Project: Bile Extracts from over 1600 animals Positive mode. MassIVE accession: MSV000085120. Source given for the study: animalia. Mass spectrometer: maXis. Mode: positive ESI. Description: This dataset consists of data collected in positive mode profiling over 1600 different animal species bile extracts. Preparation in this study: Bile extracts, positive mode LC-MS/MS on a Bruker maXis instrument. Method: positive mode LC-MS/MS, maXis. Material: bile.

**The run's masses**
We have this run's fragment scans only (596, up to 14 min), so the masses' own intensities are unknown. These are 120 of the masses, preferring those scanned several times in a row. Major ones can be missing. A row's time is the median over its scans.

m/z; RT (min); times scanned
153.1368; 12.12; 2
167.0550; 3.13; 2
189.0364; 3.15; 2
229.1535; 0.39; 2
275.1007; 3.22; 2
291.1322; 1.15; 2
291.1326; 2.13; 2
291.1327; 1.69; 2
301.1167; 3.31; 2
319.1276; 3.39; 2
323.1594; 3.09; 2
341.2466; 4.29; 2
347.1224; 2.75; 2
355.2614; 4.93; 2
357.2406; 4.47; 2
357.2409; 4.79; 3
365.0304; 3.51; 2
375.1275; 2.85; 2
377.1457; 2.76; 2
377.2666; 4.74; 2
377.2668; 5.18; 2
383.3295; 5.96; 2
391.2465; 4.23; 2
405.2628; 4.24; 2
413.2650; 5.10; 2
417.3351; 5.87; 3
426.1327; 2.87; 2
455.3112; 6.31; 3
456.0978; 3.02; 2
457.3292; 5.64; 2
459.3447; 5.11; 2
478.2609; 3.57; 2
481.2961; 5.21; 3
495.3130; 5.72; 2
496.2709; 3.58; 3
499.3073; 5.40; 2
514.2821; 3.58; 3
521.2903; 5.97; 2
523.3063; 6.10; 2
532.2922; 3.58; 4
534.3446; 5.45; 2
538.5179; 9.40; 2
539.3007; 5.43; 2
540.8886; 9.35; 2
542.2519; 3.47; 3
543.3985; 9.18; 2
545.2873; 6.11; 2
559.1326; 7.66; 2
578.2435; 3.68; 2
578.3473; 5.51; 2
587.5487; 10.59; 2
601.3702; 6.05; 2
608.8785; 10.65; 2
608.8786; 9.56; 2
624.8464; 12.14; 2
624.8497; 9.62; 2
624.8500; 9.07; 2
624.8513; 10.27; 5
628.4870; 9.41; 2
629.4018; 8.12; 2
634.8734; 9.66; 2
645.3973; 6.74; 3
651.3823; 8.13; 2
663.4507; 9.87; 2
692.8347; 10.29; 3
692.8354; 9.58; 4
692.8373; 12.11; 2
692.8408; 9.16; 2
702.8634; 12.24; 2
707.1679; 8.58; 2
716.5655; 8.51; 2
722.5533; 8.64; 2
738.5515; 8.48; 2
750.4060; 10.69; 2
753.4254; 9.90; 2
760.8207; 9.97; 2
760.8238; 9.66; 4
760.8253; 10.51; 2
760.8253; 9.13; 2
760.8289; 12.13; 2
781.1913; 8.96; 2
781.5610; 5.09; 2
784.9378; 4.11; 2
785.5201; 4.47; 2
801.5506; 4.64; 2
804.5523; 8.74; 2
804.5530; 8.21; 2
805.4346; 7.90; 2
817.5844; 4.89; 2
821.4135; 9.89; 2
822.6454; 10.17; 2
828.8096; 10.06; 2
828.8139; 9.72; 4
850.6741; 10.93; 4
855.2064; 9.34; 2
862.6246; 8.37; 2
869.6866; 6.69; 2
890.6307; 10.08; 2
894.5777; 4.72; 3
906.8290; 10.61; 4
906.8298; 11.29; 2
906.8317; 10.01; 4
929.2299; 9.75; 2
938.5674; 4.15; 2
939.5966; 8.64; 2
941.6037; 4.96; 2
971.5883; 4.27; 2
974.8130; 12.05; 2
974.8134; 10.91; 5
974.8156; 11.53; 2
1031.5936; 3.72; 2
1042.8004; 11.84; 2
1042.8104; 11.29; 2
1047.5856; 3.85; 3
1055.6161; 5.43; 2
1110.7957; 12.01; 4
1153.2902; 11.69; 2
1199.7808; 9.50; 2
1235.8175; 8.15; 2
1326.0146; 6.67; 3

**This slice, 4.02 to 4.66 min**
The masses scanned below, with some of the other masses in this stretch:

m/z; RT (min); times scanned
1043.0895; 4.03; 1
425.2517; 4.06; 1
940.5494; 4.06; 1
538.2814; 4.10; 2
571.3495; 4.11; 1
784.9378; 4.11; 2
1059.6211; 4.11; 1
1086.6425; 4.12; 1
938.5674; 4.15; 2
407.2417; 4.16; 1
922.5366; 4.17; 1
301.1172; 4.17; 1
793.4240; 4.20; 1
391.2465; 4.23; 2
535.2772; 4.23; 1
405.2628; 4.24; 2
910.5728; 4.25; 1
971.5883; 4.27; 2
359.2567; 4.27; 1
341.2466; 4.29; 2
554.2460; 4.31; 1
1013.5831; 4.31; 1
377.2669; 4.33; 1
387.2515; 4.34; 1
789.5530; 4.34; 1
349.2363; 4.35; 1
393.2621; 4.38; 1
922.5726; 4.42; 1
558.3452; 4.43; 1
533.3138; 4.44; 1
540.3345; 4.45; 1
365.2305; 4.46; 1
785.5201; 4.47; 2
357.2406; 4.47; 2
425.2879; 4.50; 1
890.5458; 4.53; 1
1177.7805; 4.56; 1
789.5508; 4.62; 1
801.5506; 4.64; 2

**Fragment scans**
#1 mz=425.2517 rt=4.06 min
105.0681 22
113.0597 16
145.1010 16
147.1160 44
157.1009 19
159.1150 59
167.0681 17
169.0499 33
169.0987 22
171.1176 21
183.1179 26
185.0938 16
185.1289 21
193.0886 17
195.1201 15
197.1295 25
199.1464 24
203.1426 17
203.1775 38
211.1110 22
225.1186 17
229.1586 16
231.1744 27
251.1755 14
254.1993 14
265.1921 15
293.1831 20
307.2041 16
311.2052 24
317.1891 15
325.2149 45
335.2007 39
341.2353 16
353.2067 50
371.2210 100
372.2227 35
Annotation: Ion formula probably C23H37O7+.
Peak formulas, by exact mass: m/z 371.2210 C23H31O4+ (3 H2O lost) | m/z 353.2067 C23H29O3+ | m/z 335.2007 C23H27O2+ | m/z 325.2149 C22H29O2+ | m/z 311.2052 C14H31O7+ (C9H6 lost) | m/z 307.2041 C22H27O+ | m/z 265.1921 C20H25+ | m/z 231.1744 C16H23O+ (C7H14O6 lost) | m/z 229.1586 C16H21O+ (C7H16O6 lost) | m/z 211.1110 C15H15O+ | m/z 203.1775 C15H23+ | m/z 203.1426 C14H19O+ | m/z 199.1464 C15H19+ | m/z 197.1295 C15H17+ | m/z 195.1201 C8H19O5+ | m/z 185.0938 C13H13O+ | m/z 183.1179 C14H15+ | m/z 171.1176 C13H15+ | m/z 169.0987 C13H13+ | m/z 169.0499 C8H9O4+ | m/z 167.0681 C9H11O3+ | m/z 159.1150 C12H15+ | m/z 157.1009 C12H13+ | m/z 147.1160 C11H15+ | m/z 145.1010 C11H13+ | m/z 113.0597 C6H9O2+ | m/z 105.0681 C8H9+

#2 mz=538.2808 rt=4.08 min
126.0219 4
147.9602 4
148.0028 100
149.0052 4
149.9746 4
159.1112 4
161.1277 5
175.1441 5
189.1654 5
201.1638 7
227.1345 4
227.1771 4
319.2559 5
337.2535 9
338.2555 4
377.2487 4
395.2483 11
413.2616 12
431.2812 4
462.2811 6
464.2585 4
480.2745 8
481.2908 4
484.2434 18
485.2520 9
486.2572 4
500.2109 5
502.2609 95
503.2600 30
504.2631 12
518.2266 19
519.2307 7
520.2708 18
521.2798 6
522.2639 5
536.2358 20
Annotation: The ion is C26H45NNaO7S+. Class: Steroids and steroid derivatives.
Peak formulas, by exact mass: m/z 520.2708 C26H43NNaO6S+ (H2O lost) | m/z 413.2616 C24H38NaO4+ (C2H7NO3S lost) | m/z 319.2559 C19H36NaO2+ | m/z 201.1638 C15H21+ | m/z 189.1654 C11H25S+

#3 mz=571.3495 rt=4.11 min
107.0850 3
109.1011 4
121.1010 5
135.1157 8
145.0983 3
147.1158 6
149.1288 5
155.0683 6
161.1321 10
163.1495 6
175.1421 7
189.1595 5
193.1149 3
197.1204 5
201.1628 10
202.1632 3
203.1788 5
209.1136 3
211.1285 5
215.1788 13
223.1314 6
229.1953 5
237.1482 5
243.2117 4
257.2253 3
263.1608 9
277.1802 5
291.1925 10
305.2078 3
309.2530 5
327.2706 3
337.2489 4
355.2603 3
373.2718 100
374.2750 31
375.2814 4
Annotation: Ion formula probably C30H51O10+. The call may need more than this one scan.
Peak formulas, by exact mass: m/z 373.2718 C24H37O3+ (C6H14O7 lost) | m/z 309.2530 C23H33+ | m/z 291.1925 C18H27O3+ | m/z 277.1802 C17H25O3+ | m/z 263.1608 C16H23O3+ | m/z 237.1482 C14H21O3+ | m/z 229.1953 C17H25+ | m/z 223.1314 C13H19O3+ | m/z 215.1788 C16H23+ | m/z 203.1788 C15H23+ | m/z 201.1628 C15H21+ | m/z 161.1321 C12H17+ | m/z 155.0683 C8H11O3+ | m/z 147.1158 C11H15+ | m/z 135.1157 C10H15+ | m/z 121.1010 C9H13+

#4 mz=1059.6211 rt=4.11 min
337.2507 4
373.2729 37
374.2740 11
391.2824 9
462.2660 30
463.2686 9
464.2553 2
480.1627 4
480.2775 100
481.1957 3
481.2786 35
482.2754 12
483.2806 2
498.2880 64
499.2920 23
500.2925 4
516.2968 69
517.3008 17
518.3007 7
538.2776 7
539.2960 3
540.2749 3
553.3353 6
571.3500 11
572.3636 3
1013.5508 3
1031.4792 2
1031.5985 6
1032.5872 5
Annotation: C54H95N2O14S2+; most likely C27H47NO7S as [2M+H]+. No structure assigned. This ion alone may not settle the call.

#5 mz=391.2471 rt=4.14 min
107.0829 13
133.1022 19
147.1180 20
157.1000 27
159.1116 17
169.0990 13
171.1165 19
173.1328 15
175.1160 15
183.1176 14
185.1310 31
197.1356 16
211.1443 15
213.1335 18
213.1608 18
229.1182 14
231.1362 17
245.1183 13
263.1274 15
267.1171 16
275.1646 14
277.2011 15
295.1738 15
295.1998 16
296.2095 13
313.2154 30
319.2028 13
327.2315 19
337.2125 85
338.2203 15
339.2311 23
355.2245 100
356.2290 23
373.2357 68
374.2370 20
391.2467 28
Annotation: C23H35O5+; most likely C23H34O5 as [M+H]+. No structure assigned. Class: Steroids and steroid derivatives.
Peak formulas, by exact mass: m/z 391.2467 C23H35O5+ (precursor) | m/z 373.2357 C23H33O4+ (H2O lost) | m/z 355.2245 C23H31O3+ (2 H2O lost) | m/z 337.2125 C23H29O2+ (3 H2O lost) | m/z 327.2315 C22H31O2+ (CH2O2 + H2O lost) | m/z 319.2028 C23H27O+ | m/z 313.2154 C21H29O2+ (C2H6O3 lost) | m/z 277.2011 C14H29O5+ (C9H6 lost) | m/z 275.1646 C17H23O3+ (C6H12O2 lost) | m/z 263.1274 C15H19O4+ (C8H16O lost) | m/z 245.1183 C15H17O3+ (C8H18O2 lost) | m/z 231.1362 C15H19O2+ (C8H16O3 lost) | m/z 213.1608 C16H21+ (C7H14O5 lost) | m/z 185.1310 C14H17+ | m/z 183.1176 C14H15+ | m/z 173.1328 C13H17+ | m/z 171.1165 C13H15+ | m/z 169.0990 C13H13+ | m/z 157.1000 C12H13+ | m/z 147.1180 C11H15+ | m/z 133.1022 C10H13+
Ranked candidates for C23H34O5 [M+H]+: Gitoxigenin, CC12CCC(O)CC1CCC1C2CCC2(C)C(C3=CC(=O)OC3)C(O)CC12O: 11% | Sarmentogenin, CC12CCC(O)CC1CCC1C2C(O)CC2(C)C(C3=CC(=O)OC3)CCC12O: 7% | 8-Hydroxydigitoxigenin, CC12CCC(O)CC1CCC1(O)C2CCC2(C)C(C3=CC(=O)OC3)CCC21O: 3% | other: 79%

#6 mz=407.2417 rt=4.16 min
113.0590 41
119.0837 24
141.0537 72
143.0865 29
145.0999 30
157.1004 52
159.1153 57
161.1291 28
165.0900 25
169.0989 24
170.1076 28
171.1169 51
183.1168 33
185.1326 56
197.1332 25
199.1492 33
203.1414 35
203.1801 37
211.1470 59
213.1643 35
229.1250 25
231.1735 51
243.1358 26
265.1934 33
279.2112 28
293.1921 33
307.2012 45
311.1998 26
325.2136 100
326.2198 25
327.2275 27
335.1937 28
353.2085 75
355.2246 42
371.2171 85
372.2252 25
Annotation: C23H35O6+; most likely C23H34O6 as [M+H]+. No structure assigned. Class: Steroids and steroid derivatives.
Peak formulas, by exact mass: m/z 371.2171 C23H31O4+ (2 H2O lost) | m/z 353.2085 C23H29O3+ (3 H2O lost) | m/z 327.2275 C22H31O2+ (CH4O4 lost) | m/z 325.2136 C22H29O2+ | m/z 311.1998 C21H27O2+ | m/z 307.2012 C22H27O+ | m/z 279.2112 C21H27+ | m/z 265.1934 C20H25+ | m/z 243.1358 C16H19O2+ (C7H16O4 lost) | m/z 231.1735 C16H23O+ (C7H12O5 lost) | m/z 213.1643 C16H21+ (C7H14O6 lost) | m/z 211.1470 C16H19+ (C7H16O6 lost) | m/z 203.1801 C15H23+ | m/z 203.1414 C14H19O+ | m/z 199.1492 C15H19+ | m/z 197.1332 C15H17+ | m/z 185.1326 C14H17+ | m/z 183.1168 C14H15+ | m/z 171.1169 C13H15+ | m/z 169.0989 C13H13+ | m/z 165.0900 C10H13O2+ | m/z 159.1153 C12H15+ | m/z 157.1004 C12H13+ | m/z 145.0999 C11H13+ | m/z 143.0865 C11H11+ | m/z 141.0537 C7H9O3+ | m/z 119.0837 C9H11+ | m/z 113.0590 C6H9O2+
Ranked candidates for C23H34O6 [M+H]+: Strophanthidol, CC12CCC3C(CCC4(O)CC(O)CCC34CO)C1(O)CCC2C1=CC(=O)OC1: 12% | antiogenin, CC12CCC(O)CC1(O)CCC1C2CC(O)C2(C)C(C3=CC(=O)OC3)CCC12O: 10% | 12beta-hydroxycoroglaucigenin, CC12C(O)CC3C(CCC4CC(O)CCC43CO)C1(O)CCC2C1=CC(=O)OC1: 4% | bipindogenin, CC12CCC(O)CC1(O)CCC1C2C(O)CC2(C)C(C3=CC(=O)OC3)CCC12O: 4% | 19-HYdroxysarmentogenin, CC12CC(O)C3C(CCC4CC(O)CCC43CO)C1(O)CCC2C1=CC(=O)OC1: 4% | other: 66%

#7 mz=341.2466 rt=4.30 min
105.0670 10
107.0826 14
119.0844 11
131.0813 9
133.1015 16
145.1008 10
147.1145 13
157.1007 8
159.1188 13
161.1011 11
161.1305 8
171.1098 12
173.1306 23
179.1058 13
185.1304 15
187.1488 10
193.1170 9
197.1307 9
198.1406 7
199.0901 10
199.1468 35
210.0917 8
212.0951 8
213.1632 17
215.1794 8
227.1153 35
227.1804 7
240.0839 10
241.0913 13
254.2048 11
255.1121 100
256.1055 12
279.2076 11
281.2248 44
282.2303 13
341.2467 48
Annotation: Ion formula probably C23H33O2+.

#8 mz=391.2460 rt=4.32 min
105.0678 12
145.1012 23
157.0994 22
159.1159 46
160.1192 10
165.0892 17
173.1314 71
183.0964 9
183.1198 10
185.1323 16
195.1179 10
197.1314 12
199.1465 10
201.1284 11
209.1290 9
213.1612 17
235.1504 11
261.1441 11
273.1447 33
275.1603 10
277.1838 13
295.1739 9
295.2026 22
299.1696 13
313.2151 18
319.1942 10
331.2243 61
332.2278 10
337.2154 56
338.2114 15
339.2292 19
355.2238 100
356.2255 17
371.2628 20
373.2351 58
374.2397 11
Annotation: The ion is C23H35O5+. Class: Steroids and steroid derivatives.
Peak formulas, by exact mass: m/z 373.2351 C23H33O4+ (H2O lost) | m/z 355.2238 C23H31O3+ (2 H2O lost) | m/z 337.2154 C23H29O2+ (3 H2O lost) | m/z 331.2243 C21H31O3+ (C2H4O2 lost) | m/z 313.2151 C21H29O2+ (C2H6O3 lost) | m/z 295.2026 C21H27O+ | m/z 275.1603 C17H23O3+ (C6H12O2 lost) | m/z 273.1447 C17H21O3+ (C6H14O2 lost) | m/z 235.1504 C11H23O5+ (C12H12 lost) | m/z 213.1612 C16H21+ (C7H14O5 lost) | m/z 201.1284 C14H17O+ (C9H18O4 lost) | m/z 199.1465 C15H19+ (C8H16O5 lost) | m/z 197.1314 C15H17+ (C8H18O5 lost) | m/z 195.1179 C15H15+ | m/z 185.1323 C14H17+ | m/z 173.1314 C13H17+ | m/z 165.0892 C10H13O2+ | m/z 159.1159 C12H15+ | m/z 157.0994 C12H13+ | m/z 145.1012 C11H13+ | m/z 105.0678 C8H9+

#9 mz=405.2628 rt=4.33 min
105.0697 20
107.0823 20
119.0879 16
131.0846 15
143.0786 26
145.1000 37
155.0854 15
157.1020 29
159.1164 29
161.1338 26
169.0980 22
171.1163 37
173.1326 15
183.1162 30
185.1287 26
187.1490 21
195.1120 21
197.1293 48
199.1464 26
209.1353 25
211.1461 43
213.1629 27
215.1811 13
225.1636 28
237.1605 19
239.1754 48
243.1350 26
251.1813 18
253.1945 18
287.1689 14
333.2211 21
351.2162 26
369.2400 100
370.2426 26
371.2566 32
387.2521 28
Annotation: The ion is C24H37O5+. Class: Steroids and steroid derivatives.
Peak formulas, by exact mass: m/z 387.2521 C24H35O4+ (H2O lost) | m/z 369.2400 C24H33O3+ (2 H2O lost) | m/z 351.2162 C20H31O5+ (C4H6 lost) | m/z 333.2211 C24H29O+ | m/z 253.1945 C19H25+ (C5H12O5 lost) | m/z 251.1813 C12H27O5+ (C12H10 lost) | m/z 243.1350 C16H19O2+ (C8H18O3 lost) | m/z 225.1636 C17H21+ (C7H16O5 lost) | m/z 213.1629 C16H21+ (C8H16O5 lost) | m/z 211.1461 C16H19+ (C8H18O5 lost) | m/z 209.1353 C9H21O5+ (C15H16 lost) | m/z 199.1464 C15H19+ | m/z 197.1293 C15H17+ | m/z 187.1490 C14H19+ | m/z 183.1162 C14H15+ | m/z 173.1326 C13H17+ | m/z 171.1163 C13H15+ | m/z 159.1164 C12H15+ | m/z 157.1020 C12H13+ | m/z 155.0854 C12H11+ | m/z 145.1000 C11H13+ | m/z 131.0846 C10H11+ | m/z 105.0697 C8H9+

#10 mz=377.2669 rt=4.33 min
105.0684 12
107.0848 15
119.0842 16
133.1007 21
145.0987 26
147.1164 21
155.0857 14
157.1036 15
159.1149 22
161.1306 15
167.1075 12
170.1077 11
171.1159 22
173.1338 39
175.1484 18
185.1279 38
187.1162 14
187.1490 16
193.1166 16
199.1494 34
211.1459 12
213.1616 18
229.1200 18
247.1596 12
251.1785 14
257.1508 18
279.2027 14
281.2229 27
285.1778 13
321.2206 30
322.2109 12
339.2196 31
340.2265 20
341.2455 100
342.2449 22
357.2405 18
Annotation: The ion is C23H37O4+. Class: Steroids and steroid derivatives.
Peak formulas, by exact mass: m/z 341.2455 C23H33O2+ (2 H2O lost) | m/z 281.2229 C21H29+ | m/z 213.1616 C16H21+ (C7H16O4 lost) | m/z 199.1494 C15H19+ (C8H18O4 lost) | m/z 187.1490 C14H19+ (C9H18O4 lost) | m/z 175.1484 C13H19+ | m/z 171.1159 C13H15+ | m/z 167.1075 C10H15O2+ | m/z 161.1306 C12H17+ | m/z 159.1149 C12H15+ | m/z 155.0857 C12H11+ | m/z 147.1164 C11H15+ | m/z 145.0987 C11H13+ | m/z 133.1007 C10H13+ | m/z 119.0842 C9H11+ | m/z 107.0848 C8H11+ | m/z 105.0684 C8H9+

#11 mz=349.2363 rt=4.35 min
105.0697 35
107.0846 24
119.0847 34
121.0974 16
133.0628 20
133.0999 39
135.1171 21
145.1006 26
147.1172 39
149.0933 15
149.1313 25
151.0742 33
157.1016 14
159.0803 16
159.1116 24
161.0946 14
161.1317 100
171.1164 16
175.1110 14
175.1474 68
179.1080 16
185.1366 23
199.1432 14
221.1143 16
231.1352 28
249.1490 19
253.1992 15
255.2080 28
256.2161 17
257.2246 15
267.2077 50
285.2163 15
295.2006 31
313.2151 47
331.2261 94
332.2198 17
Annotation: The ion is C21H33O4+.
Peak formulas, by exact mass: m/z 331.2261 C21H31O3+ (H2O lost) | m/z 313.2151 C21H29O2+ (2 H2O lost) | m/z 267.2077 C20H27+ | m/z 257.2246 C19H29+ (C2H4O4 lost) | m/z 255.2080 C19H27+ (C2H6O4 lost) | m/z 249.1490 C15H21O3+ (C6H12O lost) | m/z 231.1352 C15H19O2+ (C6H14O2 lost) | m/z 221.1143 C13H17O3+ (C8H16O lost) | m/z 175.1474 C13H19+ (C8H14O4 lost) | m/z 175.1110 C12H15O+ (C9H18O3 lost) | m/z 171.1164 C13H15+ (C8H18O4 lost) | m/z 161.1317 C12H17+ (C9H16O4 lost) | m/z 161.0946 C11H13O+ (C10H20O3 lost) | m/z 159.0803 C11H11O+ (C10H22O3 lost) | m/z 157.1016 C12H13+ (C9H20O4 lost) | m/z 151.0742 C9H11O2+ (C12H22O2 lost) | m/z 149.1313 C11H17+ | m/z 147.1172 C11H15+ | m/z 145.1006 C11H13+ | m/z 135.1171 C10H15+ | m/z 133.0999 C10H13+ | m/z 133.0628 C9H9O+ | m/z 119.0847 C9H11+ | m/z 107.0846 C8H11+ | m/z 105.0697 C8H9+

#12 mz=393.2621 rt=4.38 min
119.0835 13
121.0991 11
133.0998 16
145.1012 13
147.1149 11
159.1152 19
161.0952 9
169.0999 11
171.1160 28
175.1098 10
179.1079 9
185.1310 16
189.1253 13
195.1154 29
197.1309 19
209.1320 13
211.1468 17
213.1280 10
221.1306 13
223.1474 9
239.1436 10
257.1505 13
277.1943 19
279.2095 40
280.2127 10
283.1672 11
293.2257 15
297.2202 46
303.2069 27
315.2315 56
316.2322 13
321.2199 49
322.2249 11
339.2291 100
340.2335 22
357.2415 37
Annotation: The ion is C23H37O5+. Class: Steroids and steroid derivatives.
Peak formulas, by exact mass: m/z 357.2415 C23H33O3+ (2 H2O lost) | m/z 339.2291 C23H31O2+ (3 H2O lost) | m/z 321.2199 C23H29O+ | m/z 315.2315 C21H31O2+ (C2H6O3 lost) | m/z 303.2069 C23H27+ | m/z 297.2202 C21H29O+ | m/z 293.2257 C22H29+ | m/z 279.2095 C21H27+ | m/z 277.1943 C21H25+ | m/z 213.1280 C15H17O+ | m/z 211.1468 C16H19+ | m/z 209.1320 C16H17+ | m/z 197.1309 C15H17+ | m/z 195.1154 C15H15+ | m/z 189.1253 C13H17O+ | m/z 185.1310 C14H17+ | m/z 179.1079 C11H15O2+ | m/z 175.1098 C12H15O+ | m/z 171.1160 C13H15+ | m/z 169.0999 C13H13+ | m/z 161.0952 C11H13O+ | m/z 159.1152 C12H15+ | m/z 147.1149 C11H15+ | m/z 145.1012 C11H13+ | m/z 133.0998 C10H13+ | m/z 121.0991 C9H13+ | m/z 119.0835 C9H11+

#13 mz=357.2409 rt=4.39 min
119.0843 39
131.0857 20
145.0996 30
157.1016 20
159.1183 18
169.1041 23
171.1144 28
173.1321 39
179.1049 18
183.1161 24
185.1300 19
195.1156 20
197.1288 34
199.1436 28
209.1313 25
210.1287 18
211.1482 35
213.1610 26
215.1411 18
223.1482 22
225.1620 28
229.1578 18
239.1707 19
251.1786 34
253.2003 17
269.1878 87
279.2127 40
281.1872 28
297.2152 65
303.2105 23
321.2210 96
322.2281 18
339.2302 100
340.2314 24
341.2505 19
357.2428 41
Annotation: The ion is C23H33O3+. Class: Steroids and steroid derivatives.
Peak formulas, by exact mass: m/z 357.2428 C23H33O3+ (precursor) | m/z 339.2302 C23H31O2+ (H2O lost) | m/z 321.2210 C23H29O+ (2 H2O lost) | m/z 303.2105 C23H27+ (3 H2O lost) | m/z 281.1872 C20H25O+ (C3H8O2 lost) | m/z 279.2127 C21H27+ (C2H6O3 lost) | m/z 269.1878 C19H25O+ (C4H8O2 lost) | m/z 251.1786 C19H23+ (C4H10O3 lost) | m/z 229.1578 C16H21O+ (C7H12O2 lost) | m/z 225.1620 C17H21+ (C6H12O3 lost) | m/z 223.1482 C17H19+ (C6H14O3 lost) | m/z 215.1411 C15H19O+ (C8H14O2 lost) | m/z 213.1610 C16H21+ (C7H12O3 lost) | m/z 211.1482 C16H19+ (C7H14O3 lost) | m/z 209.1313 C16H17+ (C7H16O3 lost) | m/z 195.1156 C15H15+ (C8H18O3 lost) | m/z 185.1300 C14H17+ (C9H16O3 lost) | m/z 183.1161 C14H15+ (C9H18O3 lost) | m/z 179.1049 C11H15O2+ (C12H18O lost) | m/z 173.1321 C13H17+ (C10H16O3 lost) | m/z 171.1144 C13H15+ (C10H18O3 lost) | m/z 157.1016 C12H13+ | m/z 145.0996 C11H13+ | m/z 131.0857 C10H11+ | m/z 119.0843 C9H11+

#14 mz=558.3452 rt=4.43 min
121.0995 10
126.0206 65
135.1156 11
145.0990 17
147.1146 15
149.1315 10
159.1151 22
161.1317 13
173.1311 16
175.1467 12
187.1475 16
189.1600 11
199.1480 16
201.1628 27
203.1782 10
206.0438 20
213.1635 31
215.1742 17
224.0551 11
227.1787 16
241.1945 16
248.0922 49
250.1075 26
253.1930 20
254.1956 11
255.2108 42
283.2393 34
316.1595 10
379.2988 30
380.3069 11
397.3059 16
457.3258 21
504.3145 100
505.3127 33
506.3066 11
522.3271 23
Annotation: C29H52NO7S+; most likely C29H51NO7S as [M+H]+. No structure assigned. Class: Steroids and steroid derivatives.
Peak formulas, by exact mass: m/z 522.3271 C29H48NO5S+ (2 H2O lost) | m/z 506.3066 C25H48NO7S+ (C4H4 lost) | m/z 505.3127 C26H49O7S+ (C3H3N lost) | m/z 504.3145 C29H46NO4S+ (3 H2O lost) | m/z 457.3258 C29H45O4+ | m/z 397.3059 C27H41O2+ | m/z 316.1595 C15H26NO4S+ | m/z 283.2393 C21H31+ | m/z 253.1930 C19H25+ | m/z 241.1945 C18H25+ | m/z 227.1787 C17H23+ | m/z 213.1635 C16H21+ | m/z 206.0438 C10H8NO4+ | m/z 203.1782 C15H23+ | m/z 201.1628 C15H21+ | m/z 199.1480 C15H19+ | m/z 187.1475 C14H19+ | m/z 175.1467 C13H19+ | m/z 173.1311 C13H17+ | m/z 161.1317 C12H17+ | m/z 159.1151 C12H15+ | m/z 149.1315 C11H17+ | m/z 147.1146 C11H15+ | m/z 145.0990 C11H13+ | m/z 135.1156 C10H15+ | m/z 126.0206 C2H8NO3S+ | m/z 121.0995 C9H13+
Ranked candidates for C29H51NO7S [M+H]+: CC(CCCC(C)C1C(O)CC2C3C(O)CC4CC(O)CCC4(C)C3CCC21C)C(=O)NCCS(=O)(=O)O (in silico): 11% | CC(CCCC(C)C1CCC2C3C(O)CC4CC(O)CCC4(C)C3CC(O)C12C)C(=O)NCCS(=O)(=O)O: 11% | CC(CCCC(C)C1CCC2C3C(O)CC4CC(O)CC(O)C4(C)C3CCC12C)C(=O)NCCS(=O)(=O)O: 4% | other: 74%

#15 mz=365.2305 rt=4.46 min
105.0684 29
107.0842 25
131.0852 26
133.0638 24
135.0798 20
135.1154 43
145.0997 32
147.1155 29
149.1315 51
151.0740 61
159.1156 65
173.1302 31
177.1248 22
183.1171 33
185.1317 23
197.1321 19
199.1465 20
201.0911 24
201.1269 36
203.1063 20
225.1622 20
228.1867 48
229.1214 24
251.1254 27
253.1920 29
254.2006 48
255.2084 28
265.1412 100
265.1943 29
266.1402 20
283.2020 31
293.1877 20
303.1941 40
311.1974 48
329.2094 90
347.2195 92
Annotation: The ion is C21H33O5+.
Peak formulas, by exact mass: m/z 347.2195 C21H31O4+ (H2O lost) | m/z 329.2094 C21H29O3+ (2 H2O lost) | m/z 311.1974 C21H27O2+ (3 H2O lost) | m/z 303.1941 C19H27O3+ (C2H6O2 lost) | m/z 293.1877 C21H25O+ | m/z 283.2020 C20H27O+ | m/z 265.1943 C20H25+ | m/z 265.1412 C15H21O4+ (C6H12O lost) | m/z 255.2084 C19H27+ (C2H6O5 lost) | m/z 253.1920 C19H25+ | m/z 251.1254 C14H19O4+ (C7H14O lost) | m/z 203.1063 C13H15O2+ (C8H18O3 lost) | m/z 201.1269 C14H17O+ (C7H16O4 lost) | m/z 199.1465 C15H19+ (C6H14O5 lost) | m/z 197.1321 C15H17+ | m/z 185.1317 C14H17+ (C7H16O5 lost) | m/z 183.1171 C14H15+ | m/z 177.1248 C12H17O+ (C9H16O4 lost) | m/z 173.1302 C13H17+ (C8H16O5 lost) | m/z 159.1156 C12H15+ | m/z 151.0740 C9H11O2+ | m/z 149.1315 C11H17+ | m/z 147.1155 C11H15+ | m/z 145.0997 C11H13+ | m/z 135.1154 C10H15+ | m/z 135.0798 C9H11O+ | m/z 133.0638 C9H9O+ | m/z 131.0852 C10H11+ | m/z 107.0842 C8H11+ | m/z 105.0684 C8H9+
Ranked candidates for C21H32O5 [M+H]+: Tetrahydrocortisone, CC12CCC(O)CC1CCC1C2C(=O)CC2(C)C1CCC2(O)C(=O)CO: 25% | 3a,11b,21-Trihydroxy-20-oxo-5b-pregnan-18-al, CC12CCC(O)CC1CCC1C2C(O)CC2(C=O)C(C(=O)CO)CCC12: 23% | other: 52%

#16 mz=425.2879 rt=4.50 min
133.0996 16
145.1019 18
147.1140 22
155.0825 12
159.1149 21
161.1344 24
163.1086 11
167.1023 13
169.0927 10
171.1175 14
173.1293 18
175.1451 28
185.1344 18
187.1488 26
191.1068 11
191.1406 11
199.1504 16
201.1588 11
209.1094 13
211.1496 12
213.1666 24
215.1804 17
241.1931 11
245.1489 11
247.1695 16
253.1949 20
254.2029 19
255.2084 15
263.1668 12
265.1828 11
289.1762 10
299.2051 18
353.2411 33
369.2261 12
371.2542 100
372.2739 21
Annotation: C24H41O6+; most likely C24H40O6 as [M+H]+. No structure assigned. Some main peaks are unassigned, so the spectrum may be mixed.

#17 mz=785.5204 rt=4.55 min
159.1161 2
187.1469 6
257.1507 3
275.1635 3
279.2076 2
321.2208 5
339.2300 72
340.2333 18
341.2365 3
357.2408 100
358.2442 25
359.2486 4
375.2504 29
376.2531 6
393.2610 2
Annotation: Ion formula probably C46H73O10+. Class: Steroids and steroid derivatives.
Peak formulas, by exact mass: m/z 375.2504 C23H35O4+ | m/z 357.2408 C23H33O3+ | m/z 339.2300 C23H31O2+ | m/z 321.2208 C23H29O+ | m/z 187.1469 C14H19+
Ranked candidates for C23H36O5 [2M+H]+: CC(CC(=O)O)C1CCC2C3C(=O)CC4CC(O)CCC4(C)C3CC(O)C12C: 29% | 20,22-dihydrodigoxigenin, CC12CCC(O)CC1CCC1C2CC(O)C2(C)C(C3COC(=O)C3)CCC12O: 23% | other: 48%

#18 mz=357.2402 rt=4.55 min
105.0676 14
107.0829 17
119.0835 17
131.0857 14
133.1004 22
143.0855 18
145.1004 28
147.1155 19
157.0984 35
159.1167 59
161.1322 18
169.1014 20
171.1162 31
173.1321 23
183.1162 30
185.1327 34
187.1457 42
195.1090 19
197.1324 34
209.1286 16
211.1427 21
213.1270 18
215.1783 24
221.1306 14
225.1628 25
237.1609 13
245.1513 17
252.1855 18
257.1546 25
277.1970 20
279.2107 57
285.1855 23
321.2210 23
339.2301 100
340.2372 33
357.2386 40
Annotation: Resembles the [M+H-2H2O]+ spectrum of a known compound (CC(CC(=O)O)C1CCC2C3C(O)CC4CC(O)CCC4(C)C3CC(O)C12C, m/z 359.2581); the precursor differs by -H2. Ion formula C23H33O3+. The link is tentative.
Peak formulas, by exact mass: m/z 357.2386 C23H33O3+ (precursor) | m/z 339.2301 C23H31O2+ (H2O lost) | m/z 321.2210 C23H29O+ (2 H2O lost) | m/z 279.2107 C21H27+ (C2H6O3 lost) | m/z 277.1970 C21H25+ | m/z 257.1546 C17H21O2+ (C6H12O lost) | m/z 245.1513 C16H21O2+ (C7H12O lost) | m/z 237.1609 C18H21+ (C5H12O3 lost) | m/z 225.1628 C17H21+ (C6H12O3 lost) | m/z 213.1270 C15H17O+ (C8H16O2 lost) | m/z 197.1324 C15H17+ (C8H16O3 lost) | m/z 187.1457 C14H19+ (C9H14O3 lost) | m/z 185.1327 C14H17+ (C9H16O3 lost) | m/z 183.1162 C14H15+ (C9H18O3 lost) | m/z 173.1321 C13H17+ (C10H16O3 lost) | m/z 171.1162 C13H15+ (C10H18O3 lost) | m/z 169.1014 C13H13+ (C10H20O3 lost) | m/z 161.1322 C12H17+ (C11H16O3 lost) | m/z 159.1167 C12H15+ (C11H18O3 lost) | m/z 147.1155 C11H15+ | m/z 145.1004 C11H13+ | m/z 143.0855 C11H11+ | m/z 133.1004 C10H13+ | m/z 131.0857 C10H11+ | m/z 119.0835 C9H11+ | m/z 105.0676 C8H9+

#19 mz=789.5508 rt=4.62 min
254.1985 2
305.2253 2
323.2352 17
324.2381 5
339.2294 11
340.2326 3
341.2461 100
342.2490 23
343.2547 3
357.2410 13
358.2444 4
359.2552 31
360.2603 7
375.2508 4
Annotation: The ion is C46H77O10+. Class: Steroids and steroid derivatives.
Peak formulas, by exact mass: m/z 359.2552 C23H35O3+ | m/z 357.2410 C23H33O3+ | m/z 341.2461 C23H33O2+ | m/z 339.2294 C23H31O2+ | m/z 323.2352 C23H31O+

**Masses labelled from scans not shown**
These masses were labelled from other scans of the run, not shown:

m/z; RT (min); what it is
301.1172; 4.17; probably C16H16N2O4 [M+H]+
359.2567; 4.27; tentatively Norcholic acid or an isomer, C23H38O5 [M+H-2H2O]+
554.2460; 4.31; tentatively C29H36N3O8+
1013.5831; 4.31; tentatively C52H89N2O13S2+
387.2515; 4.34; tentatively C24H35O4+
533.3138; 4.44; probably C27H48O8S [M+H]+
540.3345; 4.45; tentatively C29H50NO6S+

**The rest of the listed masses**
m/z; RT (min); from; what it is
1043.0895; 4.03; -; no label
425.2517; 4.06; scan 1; tentatively C23H37O7+
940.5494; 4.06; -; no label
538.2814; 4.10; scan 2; C26H45NNaO7S+
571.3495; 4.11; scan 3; tentatively C30H51O10+
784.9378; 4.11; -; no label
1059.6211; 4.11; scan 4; probably C27H47NO7S [2M+H]+
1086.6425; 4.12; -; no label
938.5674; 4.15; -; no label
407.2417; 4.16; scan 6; probably C23H34O6 [M+H]+
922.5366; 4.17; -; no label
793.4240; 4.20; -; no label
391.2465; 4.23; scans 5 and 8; probably C23H34O5 [M+H]+
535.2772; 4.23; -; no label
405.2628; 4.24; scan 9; C24H37O5+
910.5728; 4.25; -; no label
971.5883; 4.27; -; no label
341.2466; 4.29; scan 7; tentatively C23H33O2+
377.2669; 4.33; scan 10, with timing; probably [M+H-H2O]+ of the molecule that gives 359.2567 (tentatively Norcholic acid or an isomer)
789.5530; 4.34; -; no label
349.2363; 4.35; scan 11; C21H33O4+
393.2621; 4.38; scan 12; C23H37O5+
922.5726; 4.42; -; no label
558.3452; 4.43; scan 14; probably C29H51NO7S [M+H]+
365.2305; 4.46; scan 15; C21H33O5+
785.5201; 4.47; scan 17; tentatively C46H73O10+
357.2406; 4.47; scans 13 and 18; C23H33O3+
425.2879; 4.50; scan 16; probably C24H40O6 [M+H]+ (the spectrum may be mixed)
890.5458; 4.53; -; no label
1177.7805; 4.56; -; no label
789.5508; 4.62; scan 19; C46H77O10+
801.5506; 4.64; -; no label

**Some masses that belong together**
- At 4.27 min, 2 masses probably come from one molecule, tentatively Norcholic acid or an isomer (C23H38O5): 359.2567 [M+H-2H2O]+ and 377.2669 [M+H-H2O]+.